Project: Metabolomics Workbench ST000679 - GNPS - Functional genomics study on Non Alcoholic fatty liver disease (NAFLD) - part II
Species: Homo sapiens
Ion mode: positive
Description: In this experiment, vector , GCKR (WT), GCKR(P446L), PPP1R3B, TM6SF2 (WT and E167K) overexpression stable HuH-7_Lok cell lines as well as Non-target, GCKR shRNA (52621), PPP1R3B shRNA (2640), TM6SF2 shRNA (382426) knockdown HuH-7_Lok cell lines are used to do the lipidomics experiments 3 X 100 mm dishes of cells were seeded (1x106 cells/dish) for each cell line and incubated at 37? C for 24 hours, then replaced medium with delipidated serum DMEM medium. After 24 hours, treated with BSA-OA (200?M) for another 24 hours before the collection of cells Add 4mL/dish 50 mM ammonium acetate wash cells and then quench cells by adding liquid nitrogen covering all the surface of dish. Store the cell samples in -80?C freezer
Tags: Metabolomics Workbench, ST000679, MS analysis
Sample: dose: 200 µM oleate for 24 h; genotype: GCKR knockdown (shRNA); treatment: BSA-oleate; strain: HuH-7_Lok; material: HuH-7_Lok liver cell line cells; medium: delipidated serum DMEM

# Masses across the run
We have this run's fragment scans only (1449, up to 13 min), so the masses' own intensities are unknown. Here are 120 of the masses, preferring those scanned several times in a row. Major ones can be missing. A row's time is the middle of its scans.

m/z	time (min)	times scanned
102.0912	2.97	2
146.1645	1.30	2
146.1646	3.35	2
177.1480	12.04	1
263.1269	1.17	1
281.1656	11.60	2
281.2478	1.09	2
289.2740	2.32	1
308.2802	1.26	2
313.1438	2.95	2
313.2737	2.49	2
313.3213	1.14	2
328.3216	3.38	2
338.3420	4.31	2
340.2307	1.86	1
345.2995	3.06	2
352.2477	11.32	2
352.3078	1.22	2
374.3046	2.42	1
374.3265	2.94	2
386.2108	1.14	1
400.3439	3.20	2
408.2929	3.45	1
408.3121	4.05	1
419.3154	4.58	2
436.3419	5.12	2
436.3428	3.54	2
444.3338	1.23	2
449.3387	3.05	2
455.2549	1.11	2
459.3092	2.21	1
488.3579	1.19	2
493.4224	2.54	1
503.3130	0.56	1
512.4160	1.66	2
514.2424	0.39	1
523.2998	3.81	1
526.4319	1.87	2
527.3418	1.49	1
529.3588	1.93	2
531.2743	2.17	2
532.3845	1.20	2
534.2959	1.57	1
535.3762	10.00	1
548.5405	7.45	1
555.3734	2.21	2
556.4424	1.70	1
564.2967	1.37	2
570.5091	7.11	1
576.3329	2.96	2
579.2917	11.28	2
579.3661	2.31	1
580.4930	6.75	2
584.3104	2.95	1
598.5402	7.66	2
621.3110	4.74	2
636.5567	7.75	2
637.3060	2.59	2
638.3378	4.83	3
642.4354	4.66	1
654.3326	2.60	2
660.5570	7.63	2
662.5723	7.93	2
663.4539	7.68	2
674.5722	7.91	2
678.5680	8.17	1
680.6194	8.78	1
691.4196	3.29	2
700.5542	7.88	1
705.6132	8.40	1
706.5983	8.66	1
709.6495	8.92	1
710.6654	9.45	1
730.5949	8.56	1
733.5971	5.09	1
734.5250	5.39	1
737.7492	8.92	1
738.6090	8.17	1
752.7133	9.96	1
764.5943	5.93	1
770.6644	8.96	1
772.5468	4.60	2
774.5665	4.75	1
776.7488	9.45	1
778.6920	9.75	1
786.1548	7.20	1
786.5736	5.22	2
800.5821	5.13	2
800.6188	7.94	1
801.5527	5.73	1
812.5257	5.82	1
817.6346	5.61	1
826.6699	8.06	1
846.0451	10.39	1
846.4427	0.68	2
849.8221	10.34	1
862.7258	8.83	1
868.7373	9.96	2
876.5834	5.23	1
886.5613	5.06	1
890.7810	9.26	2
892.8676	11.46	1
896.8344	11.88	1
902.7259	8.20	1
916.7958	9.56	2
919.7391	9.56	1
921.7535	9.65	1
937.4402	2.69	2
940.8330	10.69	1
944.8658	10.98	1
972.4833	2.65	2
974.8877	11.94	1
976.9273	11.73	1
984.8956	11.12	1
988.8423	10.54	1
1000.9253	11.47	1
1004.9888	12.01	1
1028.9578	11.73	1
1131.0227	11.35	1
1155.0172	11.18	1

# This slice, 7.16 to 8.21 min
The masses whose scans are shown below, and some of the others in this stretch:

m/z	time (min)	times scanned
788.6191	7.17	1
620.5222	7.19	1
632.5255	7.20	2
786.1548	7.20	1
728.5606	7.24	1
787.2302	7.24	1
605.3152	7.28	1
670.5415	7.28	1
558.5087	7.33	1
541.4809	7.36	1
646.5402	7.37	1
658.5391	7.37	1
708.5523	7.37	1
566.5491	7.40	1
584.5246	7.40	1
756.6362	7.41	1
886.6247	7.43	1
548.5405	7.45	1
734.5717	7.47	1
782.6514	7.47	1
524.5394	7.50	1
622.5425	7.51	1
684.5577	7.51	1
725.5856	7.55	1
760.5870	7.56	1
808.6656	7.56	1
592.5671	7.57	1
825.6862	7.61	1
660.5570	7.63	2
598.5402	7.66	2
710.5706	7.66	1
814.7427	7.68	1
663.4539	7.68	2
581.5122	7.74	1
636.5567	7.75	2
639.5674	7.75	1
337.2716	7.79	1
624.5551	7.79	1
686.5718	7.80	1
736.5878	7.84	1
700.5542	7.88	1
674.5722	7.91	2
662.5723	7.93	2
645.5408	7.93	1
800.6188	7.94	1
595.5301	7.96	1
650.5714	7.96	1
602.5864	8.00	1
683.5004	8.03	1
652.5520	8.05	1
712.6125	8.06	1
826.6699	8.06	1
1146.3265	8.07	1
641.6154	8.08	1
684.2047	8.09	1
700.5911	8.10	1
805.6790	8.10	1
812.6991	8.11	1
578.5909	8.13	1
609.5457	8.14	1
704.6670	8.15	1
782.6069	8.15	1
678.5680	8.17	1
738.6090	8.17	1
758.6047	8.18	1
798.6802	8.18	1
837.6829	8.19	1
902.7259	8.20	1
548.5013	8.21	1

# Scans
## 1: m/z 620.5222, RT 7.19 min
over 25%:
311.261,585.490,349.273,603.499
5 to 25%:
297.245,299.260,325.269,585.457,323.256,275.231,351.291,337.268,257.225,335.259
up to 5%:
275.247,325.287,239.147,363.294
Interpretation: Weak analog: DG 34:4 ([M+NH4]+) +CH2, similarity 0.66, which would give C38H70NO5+.

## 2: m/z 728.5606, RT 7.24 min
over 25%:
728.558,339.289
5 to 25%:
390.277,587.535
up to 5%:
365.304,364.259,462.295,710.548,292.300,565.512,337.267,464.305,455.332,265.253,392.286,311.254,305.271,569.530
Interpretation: Ion C41H79NO7P+, likely [M+H]+ of C41H78NO7P; structure open. (p = 0.96). Likely class: Glycerophospholipids.
Fragment ions: 292.300 = C20H38N+; 339.289 = C21H39O3+; 364.259 = C18H39NO4P+; 365.304 = C23H41O3+; 462.295 = C23H45NO6P+; 587.535 = C39H71O3+ (loss of C2H8NO4P); 710.548 = C41H77NO6P+ (loss of H2O); 728.558 = C41H79NO7P+ (precursor)

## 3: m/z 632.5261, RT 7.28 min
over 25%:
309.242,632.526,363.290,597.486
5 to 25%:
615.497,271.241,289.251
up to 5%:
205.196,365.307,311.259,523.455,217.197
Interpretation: Lipid: DG 16:2_20:3 (C39H66O5, [M+NH4]+). Chain lengths come from the fragments; sn-positions and double-bond positions are open.
Fragment ions: 271.241 = C20H31+; 289.251 = C20H33O+; 309.242 = C19H33O3+; 363.290 = C23H39O3+; 597.486 = C39H65O4+ (loss of H2O + NH3); 615.497 = C39H67O5+ (loss of NH3); 632.526 = C39H70NO5+ (precursor)

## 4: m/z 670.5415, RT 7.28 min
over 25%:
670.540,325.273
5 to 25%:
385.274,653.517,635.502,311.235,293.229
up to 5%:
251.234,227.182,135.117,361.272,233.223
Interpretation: DG 17:1_22:6, C42H68O5, [M+NH4]+; diacylglycerol by its class-specific fragments.
Fragment ions: 311.235 = C22H31O+; 325.273 = C20H37O3+; 385.274 = C25H37O3+; 635.502 = C42H67O4+ (loss of H2O + NH3); 653.517 = C42H69O5+ (loss of NH3); 670.540 = C42H72NO5+ (precursor)

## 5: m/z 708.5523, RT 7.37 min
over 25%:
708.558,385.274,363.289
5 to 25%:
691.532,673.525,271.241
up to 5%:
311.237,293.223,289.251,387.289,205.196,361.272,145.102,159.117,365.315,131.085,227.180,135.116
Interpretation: Ion C45H74NO5+, likely [M+NH4]+ of C45H70O5; structure open. (p = 0.99). Likely class: Glycerolipids.
Fragment ions: 205.196 = C15H25+; 271.241 = C20H31+; 289.251 = C20H33O+; 311.237 = C22H31O+; 363.289 = C23H39O3+; 385.274 = C25H37O3+; 387.289 = C25H39O3+; 691.532 = C45H71O5+ (loss of NH3); 708.558 = C45H74NO5+ (precursor)

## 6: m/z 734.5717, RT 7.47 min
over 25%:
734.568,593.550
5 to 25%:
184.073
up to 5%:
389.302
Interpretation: Ion formula C40H81NO8P+; adduct and structure open. (p = 1.00).
Fragment ions: 184.073 = C5H15NO4P+; 389.302 = C25H41O3+; 593.550 = C38H73O4+ (loss of C2H8NO4P); 734.568 = C40H81NO8P+ (precursor)

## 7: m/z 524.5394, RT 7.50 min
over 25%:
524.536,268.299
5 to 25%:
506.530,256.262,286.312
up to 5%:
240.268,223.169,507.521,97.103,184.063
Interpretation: Ion C34H70NO2+, likely [M+H]+ of C34H69NO2; structure open. (p = 0.99).
Fragment ions: 240.268 = C16H34N+; 256.262 = C16H34NO+; 268.299 = C18H38N+; 506.530 = C34H68NO+ (loss of H2O); 524.536 = C34H70NO2+ (precursor)

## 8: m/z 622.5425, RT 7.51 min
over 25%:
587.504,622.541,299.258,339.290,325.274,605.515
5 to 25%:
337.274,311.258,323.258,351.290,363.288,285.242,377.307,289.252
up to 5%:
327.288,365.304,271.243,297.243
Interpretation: Fragments are those of a diacylglycerol. Mass fits DG 35:3, C38H68O5, as [M+NH4]+. Only the total of carbons and double bonds is known.
Fragment ions: 285.242 = C17H33O3+; 289.252 = C20H33O+; 299.258 = C18H35O3+; 311.258 = C19H35O3+; 323.258 = C20H35O3+; 325.274 = C20H37O3+; 327.288 = C20H39O3+; 337.274 = C21H37O3+; 339.290 = C21H39O3+; 351.290 = C22H39O3+; 363.288 = C23H39O3+; 587.504 = C38H67O4+ (loss of H2O + NH3); 605.515 = C38H69O5+ (loss of NH3); 622.541 = C38H72NO5+ (precursor)

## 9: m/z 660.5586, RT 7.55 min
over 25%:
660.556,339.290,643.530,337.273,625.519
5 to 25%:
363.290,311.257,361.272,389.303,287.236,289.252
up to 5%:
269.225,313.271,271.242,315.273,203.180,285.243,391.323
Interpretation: DG 38:5, C41H70O5, [M+NH4]+; diacylglycerol by its class-specific fragments.
Fragment ions: 203.180 = C15H23+; 269.225 = C20H29+; 271.242 = C20H31+; 287.236 = C20H31O+; 289.252 = C20H33O+; 311.257 = C19H35O3+; 313.271 = C19H37O3+; 337.273 = C21H37O3+; 339.290 = C21H39O3+; 361.272 = C23H37O3+; 363.290 = C23H39O3+; 389.303 = C25H41O3+; 625.519 = C41H69O4+ (loss of H2O + NH3); 643.530 = C41H71O5+ (loss of NH3); 660.556 = C41H74NO5+ (precursor)

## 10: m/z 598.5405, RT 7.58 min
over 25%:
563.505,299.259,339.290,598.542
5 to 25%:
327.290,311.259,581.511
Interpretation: [M+NH4]+ of DG 33:1, C36H68O5 (rule-based lipid annotation).
Fragment ions: 299.259 = C18H35O3+; 311.259 = C19H35O3+; 327.290 = C20H39O3+; 339.290 = C21H39O3+; 563.505 = C36H67O4+ (loss of H2O + NH3); 581.511 = C36H69O5+ (loss of NH3); 598.542 = C36H72NO5+ (precursor)

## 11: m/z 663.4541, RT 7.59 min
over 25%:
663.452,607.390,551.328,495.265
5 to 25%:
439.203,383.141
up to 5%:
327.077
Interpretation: Tris(2,4-di-tert-butylphenyl)phosphate, C42H63O4P, [M+H]+, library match (level 2). SMILES CC(C)(C)c1ccc(OP(=O)(Oc2ccc(C(C)(C)C)cc2C(C)(C)C)Oc2ccc(C(C)(C)C)cc2C(C)(C)C)c(C(C)(C)C)c1. Compound class: Organic acids and derivatives / Organic phosphoric acids and derivatives.
Fragment ions: 383.141 = C22H24O4P+; 439.203 = C26H32O4P+; 495.265 = C30H40O4P+ (loss of C12H24); 551.328 = C34H48O4P+ (loss of C8H16); 607.390 = C38H56O4P+ (loss of C4H8); 663.452 = C42H64O4P+ (precursor)

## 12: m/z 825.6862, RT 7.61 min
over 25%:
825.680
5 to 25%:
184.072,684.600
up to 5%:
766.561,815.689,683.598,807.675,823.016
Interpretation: Ion formula C48H94N2O6P+; adduct and structure open. (p = 0.95).
Fragment ions: 184.072 = C5H15NO4P+; 825.680 = C48H94N2O6P+ (precursor)

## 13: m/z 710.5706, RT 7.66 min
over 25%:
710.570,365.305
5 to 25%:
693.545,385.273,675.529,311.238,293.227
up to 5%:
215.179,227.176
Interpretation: diacylglycerol; DG 20:2_22:6; C45H72O5; [M+NH4]+. Double-bond positions are not determined.
Fragment ions: 293.227 = C22H29+; 311.238 = C22H31O+; 365.305 = C23H41O3+; 385.273 = C25H37O3+; 675.529 = C45H71O4+ (loss of H2O + NH3); 693.545 = C45H73O5+ (loss of NH3); 710.570 = C45H76NO5+ (precursor)

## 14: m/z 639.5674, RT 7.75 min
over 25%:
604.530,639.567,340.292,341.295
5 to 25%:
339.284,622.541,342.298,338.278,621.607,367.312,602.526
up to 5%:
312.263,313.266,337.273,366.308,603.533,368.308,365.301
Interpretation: Ion formula C38H75N2O5+; adduct and structure open. Another ion of the same compound would help confirm this. (p = 0.98).
Fragment ions: 337.273 = C21H37O3+; 341.295 = C23H37N2+; 604.530 = C38H70NO4+ (loss of H2O + NH3); 622.541 = C38H72NO5+ (loss of NH3); 639.567 = C38H75N2O5+ (precursor)

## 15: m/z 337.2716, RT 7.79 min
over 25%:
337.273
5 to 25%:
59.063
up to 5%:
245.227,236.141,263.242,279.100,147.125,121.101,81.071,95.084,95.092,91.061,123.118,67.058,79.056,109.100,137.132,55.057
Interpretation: Small ions: 123.118 C9H15+, 121.101 C9H13+.

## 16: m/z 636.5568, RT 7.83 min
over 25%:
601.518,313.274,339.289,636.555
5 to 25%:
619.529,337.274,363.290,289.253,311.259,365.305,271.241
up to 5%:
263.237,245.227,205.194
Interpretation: Fragments are those of a diacylglycerol. Mass fits DG 36:3, C39H70O5, as [M+NH4]+.
Fragment ions: 271.241 = C20H31+; 289.253 = C20H33O+; 311.259 = C19H35O3+; 313.274 = C19H37O3+; 337.274 = C21H37O3+; 339.289 = C21H39O3+; 363.290 = C23H39O3+; 365.305 = C23H41O3+; 601.518 = C39H69O4+ (loss of H2O + NH3); 619.529 = C39H71O5+ (loss of NH3); 636.555 = C39H74NO5+ (precursor)

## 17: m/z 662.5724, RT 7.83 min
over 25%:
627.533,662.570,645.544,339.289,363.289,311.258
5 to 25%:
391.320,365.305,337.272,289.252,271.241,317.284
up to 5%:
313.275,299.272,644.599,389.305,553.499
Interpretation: DG 38:4, C41H72O5, [M+NH4]+; diacylglycerol by its class-specific fragments.
Fragment ions: 271.241 = C20H31+; 289.252 = C20H33O+; 311.258 = C19H35O3+; 317.284 = C22H37O+; 337.272 = C21H37O3+; 339.289 = C21H39O3+; 363.289 = C23H39O3+; 365.305 = C23H41O3+; 391.320 = C25H43O3+; 627.533 = C41H71O4+ (loss of H2O + NH3); 645.544 = C41H73O5+ (loss of NH3); 662.570 = C41H76NO5+ (precursor)

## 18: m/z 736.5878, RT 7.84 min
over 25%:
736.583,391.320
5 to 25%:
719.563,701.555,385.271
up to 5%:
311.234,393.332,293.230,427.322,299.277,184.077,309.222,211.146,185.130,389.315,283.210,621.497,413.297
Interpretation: Level 3: DG 22:3_22:6 | C47H74O5 | [M+NH4]+.
Fragment ions: 293.230 = C15H33O5+; 385.271 = C25H37O3+; 391.320 = C25H43O3+; 427.322 = C28H43O3+; 719.563 = C47H75O5+ (loss of NH3); 736.583 = C47H78NO5+ (precursor)

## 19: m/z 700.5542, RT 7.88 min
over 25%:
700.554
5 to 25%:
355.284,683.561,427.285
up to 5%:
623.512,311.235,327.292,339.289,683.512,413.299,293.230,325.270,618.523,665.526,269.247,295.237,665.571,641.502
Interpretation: Best ion formula, uncertain: C43H74NO6+. (p = 0.69).
Fragment ions: 269.247 = C17H33O2+; 311.235 = C22H31O+; 327.292 = C23H37N+•; 339.289 = C21H39O3+; 355.284 = C21H39O4+; 427.285 = C27H39O4+; 618.523 = C42H68NO2+; 623.512 = C37H69NO6+•; 700.554 = C43H74NO6+ (precursor)

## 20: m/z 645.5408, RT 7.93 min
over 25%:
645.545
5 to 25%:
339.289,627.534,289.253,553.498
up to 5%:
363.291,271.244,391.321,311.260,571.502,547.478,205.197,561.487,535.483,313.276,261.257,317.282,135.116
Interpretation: Elutes with scan 17, and together they fit one molecule, C41H72O5, as [M+NH4]+ there and [M+H]+ here. So this ion is probably C41H73O5+.
Fragment ions: 289.253 = C20H33O+; 339.289 = C21H39O3+; 363.291 = C23H39O3+; 391.321 = C25H43O3+; 535.483 = C38H63O+; 553.498 = C38H65O2+ (loss of C3H8O3); 561.487 = C36H65O4+ (loss of C5H8O); 627.534 = C41H71O4+ (loss of H2O); 645.545 = C41H73O5+ (precursor)

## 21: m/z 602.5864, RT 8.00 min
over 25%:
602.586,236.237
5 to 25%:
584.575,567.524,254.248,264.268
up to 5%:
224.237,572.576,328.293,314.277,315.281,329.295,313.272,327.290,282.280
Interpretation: Ion formula C40H76NO2+; adduct and structure open. (p = 0.99).
Fragment ions: 224.237 = C15H30N+; 236.237 = C16H30N+; 254.248 = C16H32NO+; 264.268 = C18H34N+; 572.576 = C39H74NO+ (loss of CH2O); 584.575 = C40H74NO+ (loss of H2O); 602.586 = C40H76NO2+ (precursor)

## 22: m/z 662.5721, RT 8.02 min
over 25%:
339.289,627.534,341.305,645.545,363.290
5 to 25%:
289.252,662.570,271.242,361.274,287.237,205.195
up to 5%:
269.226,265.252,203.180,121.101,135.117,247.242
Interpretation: Lipid: DG 38:4 (C41H72O5, [M+NH4]+).
Fragment ions: 205.195 = C15H25+; 271.242 = C20H31+; 287.237 = C20H31O+; 289.252 = C20H33O+; 339.289 = C21H39O3+; 341.305 = C21H41O3+; 361.274 = C23H37O3+; 363.290 = C23H39O3+; 627.534 = C41H71O4+ (loss of H2O + NH3); 645.545 = C41H73O5+ (loss of NH3); 662.570 = C41H76NO5+ (precursor)

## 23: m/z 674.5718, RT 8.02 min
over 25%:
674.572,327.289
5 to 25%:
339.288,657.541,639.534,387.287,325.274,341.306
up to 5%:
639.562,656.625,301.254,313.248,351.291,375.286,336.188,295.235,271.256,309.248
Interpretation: Level 3: DG 39:5 | C42H72O5 | [M+NH4]+.
Fragment ions: 301.254 = C21H33O+; 325.274 = C20H37O3+; 327.289 = C20H39O3+; 339.288 = C21H39O3+; 341.306 = C21H41O3+; 351.291 = C25H37N+•; 387.287 = C25H39O3+; 639.534 = C42H71O4+ (loss of H2O + NH3); 657.541 = C42H73O5+ (loss of NH3); 674.572 = C42H76NO5+ (precursor)

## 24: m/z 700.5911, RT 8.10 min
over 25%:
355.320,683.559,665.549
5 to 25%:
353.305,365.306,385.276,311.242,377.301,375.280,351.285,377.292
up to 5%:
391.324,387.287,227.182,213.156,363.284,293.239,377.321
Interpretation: [M+NH4]+ of DG 19:0_22:6, C44H74O5 (rule-based lipid annotation).
Fragment ions: 353.305 = C22H41O3+; 355.320 = C22H43O3+; 365.306 = C23H41O3+; 385.276 = C28H35N+•; 665.549 = C44H73O4+ (loss of H2O + NH3); 683.559 = C44H75O5+ (loss of NH3)

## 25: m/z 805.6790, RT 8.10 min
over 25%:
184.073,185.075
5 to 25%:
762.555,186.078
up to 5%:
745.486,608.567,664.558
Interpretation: Best ion formula, uncertain: C45H94N2O7P+. (p = 0.74).
Fragment ions: 184.073 = C5H15NO4P+

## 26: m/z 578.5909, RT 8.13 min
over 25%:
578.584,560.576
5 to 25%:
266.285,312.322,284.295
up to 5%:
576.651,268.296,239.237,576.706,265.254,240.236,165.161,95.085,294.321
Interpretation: Ion formula C38H76NO2+; adduct and structure open. (p = 1.00).
Fragment ions: 239.237 = C16H31O+; 265.254 = C18H33O+; 266.285 = C18H36N+; 284.295 = C18H38NO+; 560.576 = C38H74NO+ (loss of H2O); 578.584 = C38H76NO2+ (precursor)

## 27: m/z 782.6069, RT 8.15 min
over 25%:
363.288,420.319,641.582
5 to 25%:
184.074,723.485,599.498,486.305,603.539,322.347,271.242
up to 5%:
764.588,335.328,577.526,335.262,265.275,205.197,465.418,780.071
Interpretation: Ion formula C45H85NO7P+; adduct and structure open. (p = 0.98). Likely class: Glycerophospholipids.
Fragment ions: 184.074 = C5H15NO4P+; 271.242 = C20H31+; 322.347 = C22H44N+; 363.288 = C23H39O3+; 641.582 = C43H77O3+ (loss of C2H8NO4P)

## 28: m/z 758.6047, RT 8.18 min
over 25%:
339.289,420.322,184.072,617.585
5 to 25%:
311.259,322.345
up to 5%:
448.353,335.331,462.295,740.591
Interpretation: Ion formula C43H85NO7P+; adduct and structure open. (p = 0.99). Likely class: Glycerophospholipids.
Fragment ions: 184.072 = C5H15NO4P+; 311.259 = C19H35O3+; 322.345 = C22H44N+; 335.331 = C23H43O+; 339.289 = C21H39O3+; 420.322 = C22H47NO4P+; 448.353 = C24H51NO4P+; 462.295 = C23H45NO6P+; 617.585 = C41H77O3+ (loss of C2H8NO4P); 740.591 = C43H83NO6P+ (loss of H2O)

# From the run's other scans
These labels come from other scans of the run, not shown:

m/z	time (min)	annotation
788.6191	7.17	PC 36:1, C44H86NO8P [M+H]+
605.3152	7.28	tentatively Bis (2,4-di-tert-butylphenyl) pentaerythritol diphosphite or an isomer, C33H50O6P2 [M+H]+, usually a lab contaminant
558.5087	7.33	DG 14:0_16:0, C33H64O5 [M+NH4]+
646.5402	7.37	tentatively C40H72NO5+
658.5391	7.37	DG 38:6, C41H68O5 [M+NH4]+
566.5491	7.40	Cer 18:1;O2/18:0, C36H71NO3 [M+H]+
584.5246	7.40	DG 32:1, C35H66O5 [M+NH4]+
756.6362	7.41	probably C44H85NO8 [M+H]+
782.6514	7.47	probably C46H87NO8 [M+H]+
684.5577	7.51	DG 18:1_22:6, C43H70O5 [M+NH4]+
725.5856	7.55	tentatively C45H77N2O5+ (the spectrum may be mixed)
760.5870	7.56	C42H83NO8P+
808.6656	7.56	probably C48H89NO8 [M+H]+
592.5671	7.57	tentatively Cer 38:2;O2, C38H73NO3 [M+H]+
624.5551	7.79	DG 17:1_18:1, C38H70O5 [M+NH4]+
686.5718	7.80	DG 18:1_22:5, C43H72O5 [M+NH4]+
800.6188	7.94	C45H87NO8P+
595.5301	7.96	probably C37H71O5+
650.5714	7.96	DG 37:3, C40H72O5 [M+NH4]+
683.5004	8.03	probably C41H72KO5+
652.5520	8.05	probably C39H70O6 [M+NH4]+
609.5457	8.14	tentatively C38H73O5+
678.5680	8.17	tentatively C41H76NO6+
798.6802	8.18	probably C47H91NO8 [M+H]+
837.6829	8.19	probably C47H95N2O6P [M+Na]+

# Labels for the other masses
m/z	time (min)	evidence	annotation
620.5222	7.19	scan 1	not assigned
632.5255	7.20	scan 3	DG 16:2_20:3, C39H66O5 [M+NH4]+
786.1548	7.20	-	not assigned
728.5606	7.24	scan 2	probably C41H78NO7P [M+H]+
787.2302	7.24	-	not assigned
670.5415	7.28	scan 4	DG 17:1_22:6, C42H68O5 [M+NH4]+
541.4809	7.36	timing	probably [M+H]+ of the molecule that gives 558.5087 (DG 14:0_16:0)
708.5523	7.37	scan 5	probably C45H70O5 [M+NH4]+
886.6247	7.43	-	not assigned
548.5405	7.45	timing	probably [M+H-H2O]+ of the molecule that gives 566.5491 (Cer 18:1;O2/18:0)
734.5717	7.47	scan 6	C40H81NO8P+
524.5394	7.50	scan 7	probably C34H69NO2 [M+H]+
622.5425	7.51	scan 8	DG 35:3, C38H68O5 [M+NH4]+
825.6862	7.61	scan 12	C48H94N2O6P+
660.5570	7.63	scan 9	DG 38:5, C41H70O5 [M+NH4]+
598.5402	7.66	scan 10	DG 33:1, C36H68O5 [M+NH4]+
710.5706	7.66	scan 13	DG 20:2_22:6, C45H72O5 [M+NH4]+
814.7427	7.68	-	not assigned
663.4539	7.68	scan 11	putatively Tris(2,4-di-tert-butylphenyl)phosphate, C42H63O4P [M+H]+, usually a lab contaminant
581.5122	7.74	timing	probably [M+H]+ of the molecule that gives 598.5402 (DG 33:1)
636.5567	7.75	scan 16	DG 36:3, C39H70O5 [M+NH4]+
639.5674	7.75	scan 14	probably C38H75N2O5+
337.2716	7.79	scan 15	not assigned
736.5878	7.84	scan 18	DG 22:3_22:6, C47H74O5 [M+NH4]+
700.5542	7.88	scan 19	tentatively C43H74NO6+
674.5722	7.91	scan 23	DG 39:5, C42H72O5 [M+NH4]+
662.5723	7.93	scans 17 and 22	DG 38:4, C41H72O5 [M+NH4]+
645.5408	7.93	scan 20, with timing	probably [M+H]+ of the molecule that gives 662.5723 (DG 38:4)
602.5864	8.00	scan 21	C40H76NO2+
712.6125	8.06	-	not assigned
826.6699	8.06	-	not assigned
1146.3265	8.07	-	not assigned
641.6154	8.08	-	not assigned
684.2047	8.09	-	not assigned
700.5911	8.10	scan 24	DG 19:0_22:6, C44H74O5 [M+NH4]+
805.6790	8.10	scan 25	tentatively C45H94N2O7P+
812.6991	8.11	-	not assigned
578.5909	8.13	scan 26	C38H76NO2+
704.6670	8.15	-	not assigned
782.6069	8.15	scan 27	C45H85NO7P+
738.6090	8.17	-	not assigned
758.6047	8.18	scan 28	C43H85NO7P+
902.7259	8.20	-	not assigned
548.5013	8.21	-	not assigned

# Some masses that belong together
- At 7.33 min, 2 masses probably come from one molecule, DG 14:0_16:0 (C33H64O5): 558.5087 [M+NH4]+ and 541.4809 [M+H]+.
- At 7.40 min, 2 masses probably come from one molecule, Cer 18:1;O2/18:0 (C36H71NO3): 566.5491 [M+H]+ and 548.5405 [M+H-H2O]+.
- At 7.66 min, 2 masses probably come from one molecule, DG 33:1 (C36H68O5): 598.5402 [M+NH4]+ and 581.5122 [M+H]+.
- At 7.93 min, 2 masses probably come from one molecule, DG 38:4 (C41H72O5): 662.5723 [M+NH4]+ and 645.5408 [M+H]+.